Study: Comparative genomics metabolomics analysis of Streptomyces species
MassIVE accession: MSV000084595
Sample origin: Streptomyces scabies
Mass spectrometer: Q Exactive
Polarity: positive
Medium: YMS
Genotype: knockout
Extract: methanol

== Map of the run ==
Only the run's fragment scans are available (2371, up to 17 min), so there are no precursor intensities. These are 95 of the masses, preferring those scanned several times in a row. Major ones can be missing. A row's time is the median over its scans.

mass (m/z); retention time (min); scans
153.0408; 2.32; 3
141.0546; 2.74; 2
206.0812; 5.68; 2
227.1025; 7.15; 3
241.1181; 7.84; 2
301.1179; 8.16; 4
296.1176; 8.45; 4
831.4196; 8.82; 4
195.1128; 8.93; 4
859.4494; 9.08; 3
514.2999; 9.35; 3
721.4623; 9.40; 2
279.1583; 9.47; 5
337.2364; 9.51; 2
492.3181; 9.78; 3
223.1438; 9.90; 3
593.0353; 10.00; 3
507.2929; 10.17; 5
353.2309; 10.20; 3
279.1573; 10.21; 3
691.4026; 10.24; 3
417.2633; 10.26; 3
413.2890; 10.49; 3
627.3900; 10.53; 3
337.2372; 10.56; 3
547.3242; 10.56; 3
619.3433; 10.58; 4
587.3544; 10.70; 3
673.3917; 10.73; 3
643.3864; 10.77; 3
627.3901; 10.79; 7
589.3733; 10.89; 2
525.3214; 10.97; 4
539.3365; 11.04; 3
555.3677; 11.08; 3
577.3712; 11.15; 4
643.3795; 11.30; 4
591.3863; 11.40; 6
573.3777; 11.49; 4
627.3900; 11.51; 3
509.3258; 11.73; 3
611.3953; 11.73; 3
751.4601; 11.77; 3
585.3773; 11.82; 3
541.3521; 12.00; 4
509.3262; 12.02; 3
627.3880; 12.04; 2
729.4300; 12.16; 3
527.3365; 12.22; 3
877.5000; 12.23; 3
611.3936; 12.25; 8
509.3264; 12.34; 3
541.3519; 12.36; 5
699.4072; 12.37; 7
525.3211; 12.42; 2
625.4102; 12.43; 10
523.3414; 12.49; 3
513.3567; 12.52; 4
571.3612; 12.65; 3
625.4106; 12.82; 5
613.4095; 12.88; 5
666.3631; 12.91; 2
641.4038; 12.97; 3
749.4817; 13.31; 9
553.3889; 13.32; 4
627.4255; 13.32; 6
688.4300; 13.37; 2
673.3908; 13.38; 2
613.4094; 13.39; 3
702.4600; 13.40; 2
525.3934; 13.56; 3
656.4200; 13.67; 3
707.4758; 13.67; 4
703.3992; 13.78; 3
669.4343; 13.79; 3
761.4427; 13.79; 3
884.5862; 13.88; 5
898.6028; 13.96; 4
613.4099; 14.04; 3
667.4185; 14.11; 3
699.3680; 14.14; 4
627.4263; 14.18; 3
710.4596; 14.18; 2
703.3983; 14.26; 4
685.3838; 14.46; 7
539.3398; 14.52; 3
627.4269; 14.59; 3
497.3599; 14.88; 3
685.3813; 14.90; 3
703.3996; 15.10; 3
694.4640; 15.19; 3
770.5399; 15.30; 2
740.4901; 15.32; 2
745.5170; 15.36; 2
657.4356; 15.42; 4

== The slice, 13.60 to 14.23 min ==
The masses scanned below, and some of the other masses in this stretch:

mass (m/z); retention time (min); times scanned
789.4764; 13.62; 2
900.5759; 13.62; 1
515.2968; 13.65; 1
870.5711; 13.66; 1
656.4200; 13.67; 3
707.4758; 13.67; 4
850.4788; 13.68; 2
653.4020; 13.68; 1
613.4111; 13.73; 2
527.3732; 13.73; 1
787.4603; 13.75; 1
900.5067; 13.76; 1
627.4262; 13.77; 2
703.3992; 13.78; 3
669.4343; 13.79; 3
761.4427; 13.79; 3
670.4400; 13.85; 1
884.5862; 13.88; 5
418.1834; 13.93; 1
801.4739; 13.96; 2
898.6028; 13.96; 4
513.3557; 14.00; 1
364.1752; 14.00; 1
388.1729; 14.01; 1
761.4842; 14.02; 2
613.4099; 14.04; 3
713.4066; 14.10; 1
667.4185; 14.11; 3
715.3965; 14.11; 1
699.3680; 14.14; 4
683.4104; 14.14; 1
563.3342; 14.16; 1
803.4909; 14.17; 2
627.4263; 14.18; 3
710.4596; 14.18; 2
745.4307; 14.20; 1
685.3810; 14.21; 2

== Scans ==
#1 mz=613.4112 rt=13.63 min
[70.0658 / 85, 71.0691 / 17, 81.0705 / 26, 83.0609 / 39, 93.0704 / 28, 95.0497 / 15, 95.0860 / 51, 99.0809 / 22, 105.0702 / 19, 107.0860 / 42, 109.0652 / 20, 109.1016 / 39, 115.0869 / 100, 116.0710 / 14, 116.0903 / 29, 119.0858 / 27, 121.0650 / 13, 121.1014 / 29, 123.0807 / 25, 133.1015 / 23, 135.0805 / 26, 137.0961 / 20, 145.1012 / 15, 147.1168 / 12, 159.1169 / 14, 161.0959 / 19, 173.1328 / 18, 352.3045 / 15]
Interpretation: Small ions: 173.1328 C13H17+, 161.0959 C11H13O+, 159.1169 C12H15+, 147.1168 C11H15+, 145.1012 C11H13+, 137.0961 C9H13O+, 135.0805 C9H11O+, 133.1015 C10H13+, 123.0807 C8H11O+, 121.1014 C9H13+, 121.0650 C8H9O+, 119.0858 C9H11+, 116.0710 C5H10NO2+, 115.0869 C5H11N2O+, 109.1016 C8H13+, 109.0652 C7H9O+, 107.0860 C8H11+, 105.0702 C8H9+, 99.0809 C6H11O+, 95.0860 C7H11+, 95.0497 C6H7O+, 93.0704 C7H9+, 83.0609 C4H7N2+, 81.0705 C6H9+.

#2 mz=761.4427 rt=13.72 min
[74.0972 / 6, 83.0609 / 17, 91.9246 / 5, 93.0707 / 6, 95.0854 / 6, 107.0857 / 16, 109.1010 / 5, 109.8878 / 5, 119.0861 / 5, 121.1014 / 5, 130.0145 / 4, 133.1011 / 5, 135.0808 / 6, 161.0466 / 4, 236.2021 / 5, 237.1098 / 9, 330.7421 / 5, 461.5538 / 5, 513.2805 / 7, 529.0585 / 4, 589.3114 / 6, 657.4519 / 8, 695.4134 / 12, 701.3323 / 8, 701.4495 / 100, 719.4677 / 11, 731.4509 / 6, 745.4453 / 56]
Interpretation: Tentative composition C40H66NaO12+. Another ion of the same compound would help confirm this.
Peaks: m/z 701.4495 C37H65O12+ (loss of C3HNa) | m/z 237.1098 C11H18NaO4+ | m/z 135.0808 C9H11O+ | m/z 133.1011 C10H13+ | m/z 121.1014 C9H13+ | m/z 119.0861 C9H11+ | m/z 109.1010 C8H13+ | m/z 107.0857 C8H11+ | m/z 95.0854 C7H11+ | m/z 93.0707 C7H9+

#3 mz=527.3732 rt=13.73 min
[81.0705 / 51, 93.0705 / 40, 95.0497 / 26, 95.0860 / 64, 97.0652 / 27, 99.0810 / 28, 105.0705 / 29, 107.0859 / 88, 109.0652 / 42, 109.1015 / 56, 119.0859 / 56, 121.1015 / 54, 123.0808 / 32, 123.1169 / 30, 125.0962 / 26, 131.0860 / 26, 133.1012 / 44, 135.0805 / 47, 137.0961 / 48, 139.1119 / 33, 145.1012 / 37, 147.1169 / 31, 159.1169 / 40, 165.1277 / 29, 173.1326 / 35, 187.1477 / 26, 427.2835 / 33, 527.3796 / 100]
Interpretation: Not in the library, but it fragments like a known compound (CC1(C(=O)O)CCC2(C)CCC3(C)C(=C2C1)CC(=O)C1C2(C)CCC(=O)C(C)(C)C2CCC13C) offset by +58.0419 = +C3H6O. 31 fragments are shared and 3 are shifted. Ion C33H51O5+, neutral C33H50O5. The scaffold is a hypothesis.
Peaks: m/z 527.3796 C33H51O5+ precursor | m/z 187.1477 C14H19+ | m/z 173.1326 C13H17+ | m/z 165.1277 C11H17O+ | m/z 159.1169 C12H15+ | m/z 147.1169 C11H15+ | m/z 145.1012 C11H13+ | m/z 139.1119 C9H15O+ | m/z 137.0961 C9H13O+ | m/z 135.0805 C9H11O+ | m/z 133.1012 C10H13+ | m/z 131.0860 C10H11+ | m/z 125.0962 C8H13O+ | m/z 123.1169 C9H15+ | m/z 123.0808 C8H11O+ | m/z 121.1015 C9H13+ | m/z 119.0859 C9H11+ | m/z 109.1015 C8H13+ | m/z 109.0652 C7H9O+ | m/z 107.0859 C8H11+ | m/z 105.0705 C8H9+ | m/z 95.0860 C7H11+ | m/z 93.0705 C7H9+ | m/z 81.0705 C6H9+

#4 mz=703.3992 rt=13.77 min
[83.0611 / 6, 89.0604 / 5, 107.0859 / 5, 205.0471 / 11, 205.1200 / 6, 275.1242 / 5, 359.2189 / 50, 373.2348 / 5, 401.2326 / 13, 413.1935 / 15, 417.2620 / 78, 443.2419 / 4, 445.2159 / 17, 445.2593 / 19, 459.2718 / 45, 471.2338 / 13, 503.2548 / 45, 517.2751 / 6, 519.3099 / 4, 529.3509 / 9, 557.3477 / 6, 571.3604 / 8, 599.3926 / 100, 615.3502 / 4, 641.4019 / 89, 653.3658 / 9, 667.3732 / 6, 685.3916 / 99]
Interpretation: Small ions: 107.0859 C8H11+.

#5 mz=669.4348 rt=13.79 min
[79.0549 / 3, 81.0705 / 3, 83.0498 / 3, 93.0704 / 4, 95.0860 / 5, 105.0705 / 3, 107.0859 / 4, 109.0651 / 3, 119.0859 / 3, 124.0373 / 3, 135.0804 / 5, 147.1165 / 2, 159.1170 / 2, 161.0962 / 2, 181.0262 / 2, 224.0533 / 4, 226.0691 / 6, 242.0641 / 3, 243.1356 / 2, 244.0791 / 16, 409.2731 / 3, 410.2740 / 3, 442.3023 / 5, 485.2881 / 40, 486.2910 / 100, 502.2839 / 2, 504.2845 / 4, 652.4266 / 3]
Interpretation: Small ions: 135.0804 C9H11O+, 95.0860 C7H11+.

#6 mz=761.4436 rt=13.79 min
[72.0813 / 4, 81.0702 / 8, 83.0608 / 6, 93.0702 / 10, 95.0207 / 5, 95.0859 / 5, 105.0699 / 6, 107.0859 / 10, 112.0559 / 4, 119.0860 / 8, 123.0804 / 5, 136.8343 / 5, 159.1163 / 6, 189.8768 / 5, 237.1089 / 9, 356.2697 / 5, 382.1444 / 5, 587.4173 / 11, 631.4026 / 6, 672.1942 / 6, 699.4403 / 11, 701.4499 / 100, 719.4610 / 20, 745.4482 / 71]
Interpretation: C40H66NaO12+; most likely C40H66O12 as [M+Na]+. No structure assigned. Another ion of the same compound would help confirm this.
Peaks: m/z 701.4499 C37H65O12+ (loss of C3HNa) | m/z 631.4026 C31H60NaO11+ | m/z 587.4173 C32H59O9+ | m/z 159.1163 C12H15+ | m/z 123.0804 C8H11O+ | m/z 119.0860 C9H11+ | m/z 107.0859 C8H11+ | m/z 105.0699 C8H9+ | m/z 95.0859 C7H11+ | m/z 93.0702 C7H9+ | m/z 81.0702 C6H9+

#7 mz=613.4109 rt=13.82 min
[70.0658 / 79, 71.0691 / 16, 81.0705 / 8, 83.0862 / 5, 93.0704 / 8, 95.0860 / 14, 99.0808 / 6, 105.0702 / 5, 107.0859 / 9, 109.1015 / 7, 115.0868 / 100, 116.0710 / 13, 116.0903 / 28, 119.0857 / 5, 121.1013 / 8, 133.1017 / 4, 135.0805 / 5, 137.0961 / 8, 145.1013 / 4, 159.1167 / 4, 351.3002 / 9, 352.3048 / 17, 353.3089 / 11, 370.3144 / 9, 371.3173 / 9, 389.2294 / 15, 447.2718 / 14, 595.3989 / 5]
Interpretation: Small ions: 137.0961 C9H13O+, 135.0805 C9H11O+, 121.1013 C9H13+, 119.0857 C9H11+, 116.0710 C5H10NO2+, 115.0868 C5H11N2O+, 109.1015 C8H13+, 107.0859 C8H11+, 105.0702 C8H9+, 99.0808 C6H11O+, 95.0860 C7H11+, 93.0704 C7H9+, 83.0862 C6H11+, 81.0705 C6H9+.

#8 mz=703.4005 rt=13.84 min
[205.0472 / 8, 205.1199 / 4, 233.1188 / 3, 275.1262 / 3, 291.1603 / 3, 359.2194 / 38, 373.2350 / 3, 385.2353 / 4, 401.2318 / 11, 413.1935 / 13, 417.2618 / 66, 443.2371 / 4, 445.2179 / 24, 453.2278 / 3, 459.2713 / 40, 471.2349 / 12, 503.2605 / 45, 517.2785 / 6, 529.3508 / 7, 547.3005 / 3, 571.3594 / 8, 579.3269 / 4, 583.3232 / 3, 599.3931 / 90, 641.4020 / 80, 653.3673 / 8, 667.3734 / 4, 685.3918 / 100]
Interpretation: Mass differences fit H2O to 685.3918.

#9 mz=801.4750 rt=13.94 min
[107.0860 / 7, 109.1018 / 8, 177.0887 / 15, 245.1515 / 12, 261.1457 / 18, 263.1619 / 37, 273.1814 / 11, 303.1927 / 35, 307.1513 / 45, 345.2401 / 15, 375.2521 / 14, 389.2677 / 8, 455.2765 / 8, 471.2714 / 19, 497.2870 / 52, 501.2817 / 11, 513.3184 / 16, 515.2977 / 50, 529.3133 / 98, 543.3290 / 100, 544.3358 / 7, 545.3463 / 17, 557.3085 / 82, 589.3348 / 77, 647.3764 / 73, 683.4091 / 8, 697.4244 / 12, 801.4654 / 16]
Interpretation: Small ions: 109.1018 C8H13+, 107.0860 C8H11+.

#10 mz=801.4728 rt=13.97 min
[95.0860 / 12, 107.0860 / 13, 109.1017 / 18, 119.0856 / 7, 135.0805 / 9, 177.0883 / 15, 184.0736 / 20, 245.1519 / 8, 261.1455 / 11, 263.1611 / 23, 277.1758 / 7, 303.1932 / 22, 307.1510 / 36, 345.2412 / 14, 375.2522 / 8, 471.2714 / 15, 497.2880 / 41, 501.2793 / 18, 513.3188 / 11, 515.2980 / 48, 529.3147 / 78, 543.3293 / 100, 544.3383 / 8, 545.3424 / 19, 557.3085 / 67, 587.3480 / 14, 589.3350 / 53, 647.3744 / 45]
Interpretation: Small ions: 135.0805 C9H11O+, 119.0856 C9H11+, 109.1017 C8H13+, 107.0860 C8H11+, 95.0860 C7H11+.

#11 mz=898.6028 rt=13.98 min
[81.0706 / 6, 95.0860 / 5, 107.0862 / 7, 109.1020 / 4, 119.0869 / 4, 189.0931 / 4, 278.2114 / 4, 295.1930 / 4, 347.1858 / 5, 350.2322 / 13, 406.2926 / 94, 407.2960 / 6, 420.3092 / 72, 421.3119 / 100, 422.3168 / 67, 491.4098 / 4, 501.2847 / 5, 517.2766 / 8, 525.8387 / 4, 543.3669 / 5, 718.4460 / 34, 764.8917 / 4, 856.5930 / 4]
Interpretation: Small ions: 107.0862 C8H11+, 95.0860 C7H11+.

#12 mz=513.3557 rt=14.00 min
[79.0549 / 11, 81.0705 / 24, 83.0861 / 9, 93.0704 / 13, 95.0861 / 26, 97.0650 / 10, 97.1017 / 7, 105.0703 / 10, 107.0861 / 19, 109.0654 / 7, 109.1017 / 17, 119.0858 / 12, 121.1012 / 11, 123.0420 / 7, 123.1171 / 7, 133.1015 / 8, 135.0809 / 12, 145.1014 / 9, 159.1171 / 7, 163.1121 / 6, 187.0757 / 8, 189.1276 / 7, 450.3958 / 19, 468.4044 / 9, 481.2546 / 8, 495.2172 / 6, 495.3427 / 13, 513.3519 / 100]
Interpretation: Small ions: 163.1121 C11H15O+, 159.1171 C12H15+, 145.1014 C11H13+, 135.0809 C9H11O+, 133.1015 C10H13+, 123.1171 C9H15+, 121.1012 C9H13+, 119.0858 C9H11+, 109.1017 C8H13+, 109.0654 C7H9O+, 107.0861 C8H11+, 105.0703 C8H9+, 97.1017 C7H13+, 97.0650 C6H9O+, 95.0861 C7H11+, 93.0704 C7H9+, 83.0861 C6H11+, 81.0705 C6H9+.

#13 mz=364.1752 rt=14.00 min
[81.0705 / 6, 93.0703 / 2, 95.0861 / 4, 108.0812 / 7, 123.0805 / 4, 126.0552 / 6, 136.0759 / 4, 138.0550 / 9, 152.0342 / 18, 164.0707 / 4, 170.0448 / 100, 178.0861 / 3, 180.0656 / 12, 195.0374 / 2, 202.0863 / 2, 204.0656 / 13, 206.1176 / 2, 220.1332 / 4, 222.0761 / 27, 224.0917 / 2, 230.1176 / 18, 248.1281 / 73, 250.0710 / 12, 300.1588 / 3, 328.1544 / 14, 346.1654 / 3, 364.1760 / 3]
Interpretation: C19H26NO6+; most likely C19H25NO6 as [M+H]+. No structure assigned.
Peaks: m/z 364.1760 C19H26NO6+ precursor | m/z 328.1544 C19H22NO4+ (loss of 2 H2O) | m/z 250.0710 C12H12NO5+ | m/z 248.1281 C14H18NO3+ | m/z 230.1176 C14H16NO2+ | m/z 222.0761 C11H12NO4+ | m/z 204.0656 C11H10NO3+ | m/z 180.0656 C9H10NO3+ | m/z 170.0448 C7H8NO4+ | m/z 152.0342 C7H6NO3+ | m/z 138.0550 C7H8NO2+ | m/z 126.0552 C6H8NO2+ | m/z 123.0805 C8H11O+ | m/z 108.0812 C7H10N+ | m/z 81.0705 C6H9+

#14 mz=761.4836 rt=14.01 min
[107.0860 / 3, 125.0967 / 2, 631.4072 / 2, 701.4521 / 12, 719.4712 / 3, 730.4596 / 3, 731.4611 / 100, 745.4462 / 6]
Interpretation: Tentative composition C41H70NaO11+. A better scan would help confirm this. Some main peaks are unassigned, so the spectrum may be mixed.

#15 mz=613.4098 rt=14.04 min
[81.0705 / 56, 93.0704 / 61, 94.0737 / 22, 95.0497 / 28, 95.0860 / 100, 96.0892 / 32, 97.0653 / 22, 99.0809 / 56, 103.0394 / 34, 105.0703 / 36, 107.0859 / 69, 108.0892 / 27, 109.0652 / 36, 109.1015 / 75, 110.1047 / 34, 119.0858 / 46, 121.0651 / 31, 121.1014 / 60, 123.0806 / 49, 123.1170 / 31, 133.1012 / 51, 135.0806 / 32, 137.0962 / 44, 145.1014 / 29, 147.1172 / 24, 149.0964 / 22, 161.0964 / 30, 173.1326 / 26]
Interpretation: C37H57O7+; most likely C37H56O7 as [M+H]+. No structure assigned.
Peaks: m/z 173.1326 C13H17+ | m/z 161.0964 C11H13O+ | m/z 149.0964 C10H13O+ | m/z 147.1172 C11H15+ | m/z 145.1014 C11H13+ | m/z 137.0962 C9H13O+ | m/z 135.0806 C9H11O+ | m/z 133.1012 C10H13+ | m/z 123.1170 C9H15+ | m/z 123.0806 C8H11O+ | m/z 121.1014 C9H13+ | m/z 121.0651 C8H9O+ | m/z 119.0858 C9H11+ | m/z 109.1015 C8H13+ | m/z 109.0652 C7H9O+ | m/z 107.0859 C8H11+ | m/z 105.0703 C8H9+ | m/z 103.0394 C4H7O3+ | m/z 99.0809 C6H11O+ | m/z 97.0653 C6H9O+ | m/z 95.0860 C7H11+ | m/z 95.0497 C6H7O+ | m/z 93.0704 C7H9+ | m/z 81.0705 C6H9+

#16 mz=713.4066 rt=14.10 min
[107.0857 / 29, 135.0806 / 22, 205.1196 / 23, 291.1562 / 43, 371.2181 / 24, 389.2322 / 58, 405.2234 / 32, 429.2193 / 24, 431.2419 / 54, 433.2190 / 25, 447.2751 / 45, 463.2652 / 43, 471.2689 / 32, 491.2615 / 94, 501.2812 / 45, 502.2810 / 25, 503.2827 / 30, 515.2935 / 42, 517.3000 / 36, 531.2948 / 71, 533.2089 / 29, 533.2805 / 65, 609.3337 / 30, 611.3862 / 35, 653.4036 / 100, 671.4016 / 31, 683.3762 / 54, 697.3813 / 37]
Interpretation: Small ions: 135.0806 C9H11O+, 107.0857 C8H11+.

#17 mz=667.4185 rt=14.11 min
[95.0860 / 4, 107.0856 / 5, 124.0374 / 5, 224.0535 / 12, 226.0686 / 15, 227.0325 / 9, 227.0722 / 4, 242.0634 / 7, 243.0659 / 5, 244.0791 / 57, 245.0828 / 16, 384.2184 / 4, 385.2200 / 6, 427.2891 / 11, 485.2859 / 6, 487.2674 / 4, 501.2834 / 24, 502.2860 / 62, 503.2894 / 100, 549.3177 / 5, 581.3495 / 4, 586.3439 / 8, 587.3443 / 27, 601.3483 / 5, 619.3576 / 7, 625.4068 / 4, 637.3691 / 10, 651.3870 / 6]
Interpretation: Tentative composition C38H60NaO8+. A better scan would help confirm this. Some main peaks are unassigned, so the spectrum may be mixed.

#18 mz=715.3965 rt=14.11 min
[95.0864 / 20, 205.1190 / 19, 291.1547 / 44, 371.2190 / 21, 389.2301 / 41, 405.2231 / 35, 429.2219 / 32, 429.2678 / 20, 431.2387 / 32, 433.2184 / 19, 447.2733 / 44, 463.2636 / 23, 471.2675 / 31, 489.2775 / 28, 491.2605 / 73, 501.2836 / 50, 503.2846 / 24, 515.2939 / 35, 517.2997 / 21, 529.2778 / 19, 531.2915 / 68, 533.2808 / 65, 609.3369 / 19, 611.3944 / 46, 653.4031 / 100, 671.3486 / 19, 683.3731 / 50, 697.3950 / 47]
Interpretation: Mass differences fit CH4O to 683.3731.

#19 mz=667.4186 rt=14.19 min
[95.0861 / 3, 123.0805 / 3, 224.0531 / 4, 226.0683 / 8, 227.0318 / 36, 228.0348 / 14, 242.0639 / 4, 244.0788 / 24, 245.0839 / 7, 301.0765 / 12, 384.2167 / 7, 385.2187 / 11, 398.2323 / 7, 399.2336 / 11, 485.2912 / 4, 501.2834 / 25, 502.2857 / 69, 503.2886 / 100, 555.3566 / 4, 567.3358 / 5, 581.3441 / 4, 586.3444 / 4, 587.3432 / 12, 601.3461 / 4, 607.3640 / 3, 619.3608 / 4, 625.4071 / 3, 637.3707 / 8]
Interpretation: Tentative composition C38H60NaO8+. A better scan would help confirm this. Some main peaks are unassigned, so the spectrum may be mixed.

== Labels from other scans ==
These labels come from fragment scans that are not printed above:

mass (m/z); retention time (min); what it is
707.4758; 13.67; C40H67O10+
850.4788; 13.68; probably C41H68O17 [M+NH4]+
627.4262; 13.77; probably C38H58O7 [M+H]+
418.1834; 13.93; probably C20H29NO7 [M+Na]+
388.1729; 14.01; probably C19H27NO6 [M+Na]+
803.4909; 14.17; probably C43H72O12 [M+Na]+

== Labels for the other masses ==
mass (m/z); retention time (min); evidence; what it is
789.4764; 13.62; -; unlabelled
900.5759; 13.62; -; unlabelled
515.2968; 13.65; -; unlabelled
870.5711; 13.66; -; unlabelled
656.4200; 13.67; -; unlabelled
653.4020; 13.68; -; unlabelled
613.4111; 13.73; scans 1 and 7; unlabelled
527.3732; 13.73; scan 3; C33H51O5+
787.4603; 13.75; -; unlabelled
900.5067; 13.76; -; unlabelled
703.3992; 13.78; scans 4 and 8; unlabelled
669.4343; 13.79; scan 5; unlabelled
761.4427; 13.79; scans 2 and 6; probably C40H66O12 [M+Na]+
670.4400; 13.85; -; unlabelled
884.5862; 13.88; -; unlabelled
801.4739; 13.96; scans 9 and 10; unlabelled
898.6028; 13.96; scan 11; unlabelled
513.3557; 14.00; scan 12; unlabelled
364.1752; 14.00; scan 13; probably C19H25NO6 [M+H]+
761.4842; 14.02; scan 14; tentatively C41H70NaO11+ (the spectrum may be mixed)
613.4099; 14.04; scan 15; probably C37H56O7 [M+H]+
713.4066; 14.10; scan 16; unlabelled
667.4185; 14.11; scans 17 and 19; tentatively C38H60NaO8+ (the spectrum may be mixed)
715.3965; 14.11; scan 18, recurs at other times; unlabelled (perhaps background, or a peak's tail)
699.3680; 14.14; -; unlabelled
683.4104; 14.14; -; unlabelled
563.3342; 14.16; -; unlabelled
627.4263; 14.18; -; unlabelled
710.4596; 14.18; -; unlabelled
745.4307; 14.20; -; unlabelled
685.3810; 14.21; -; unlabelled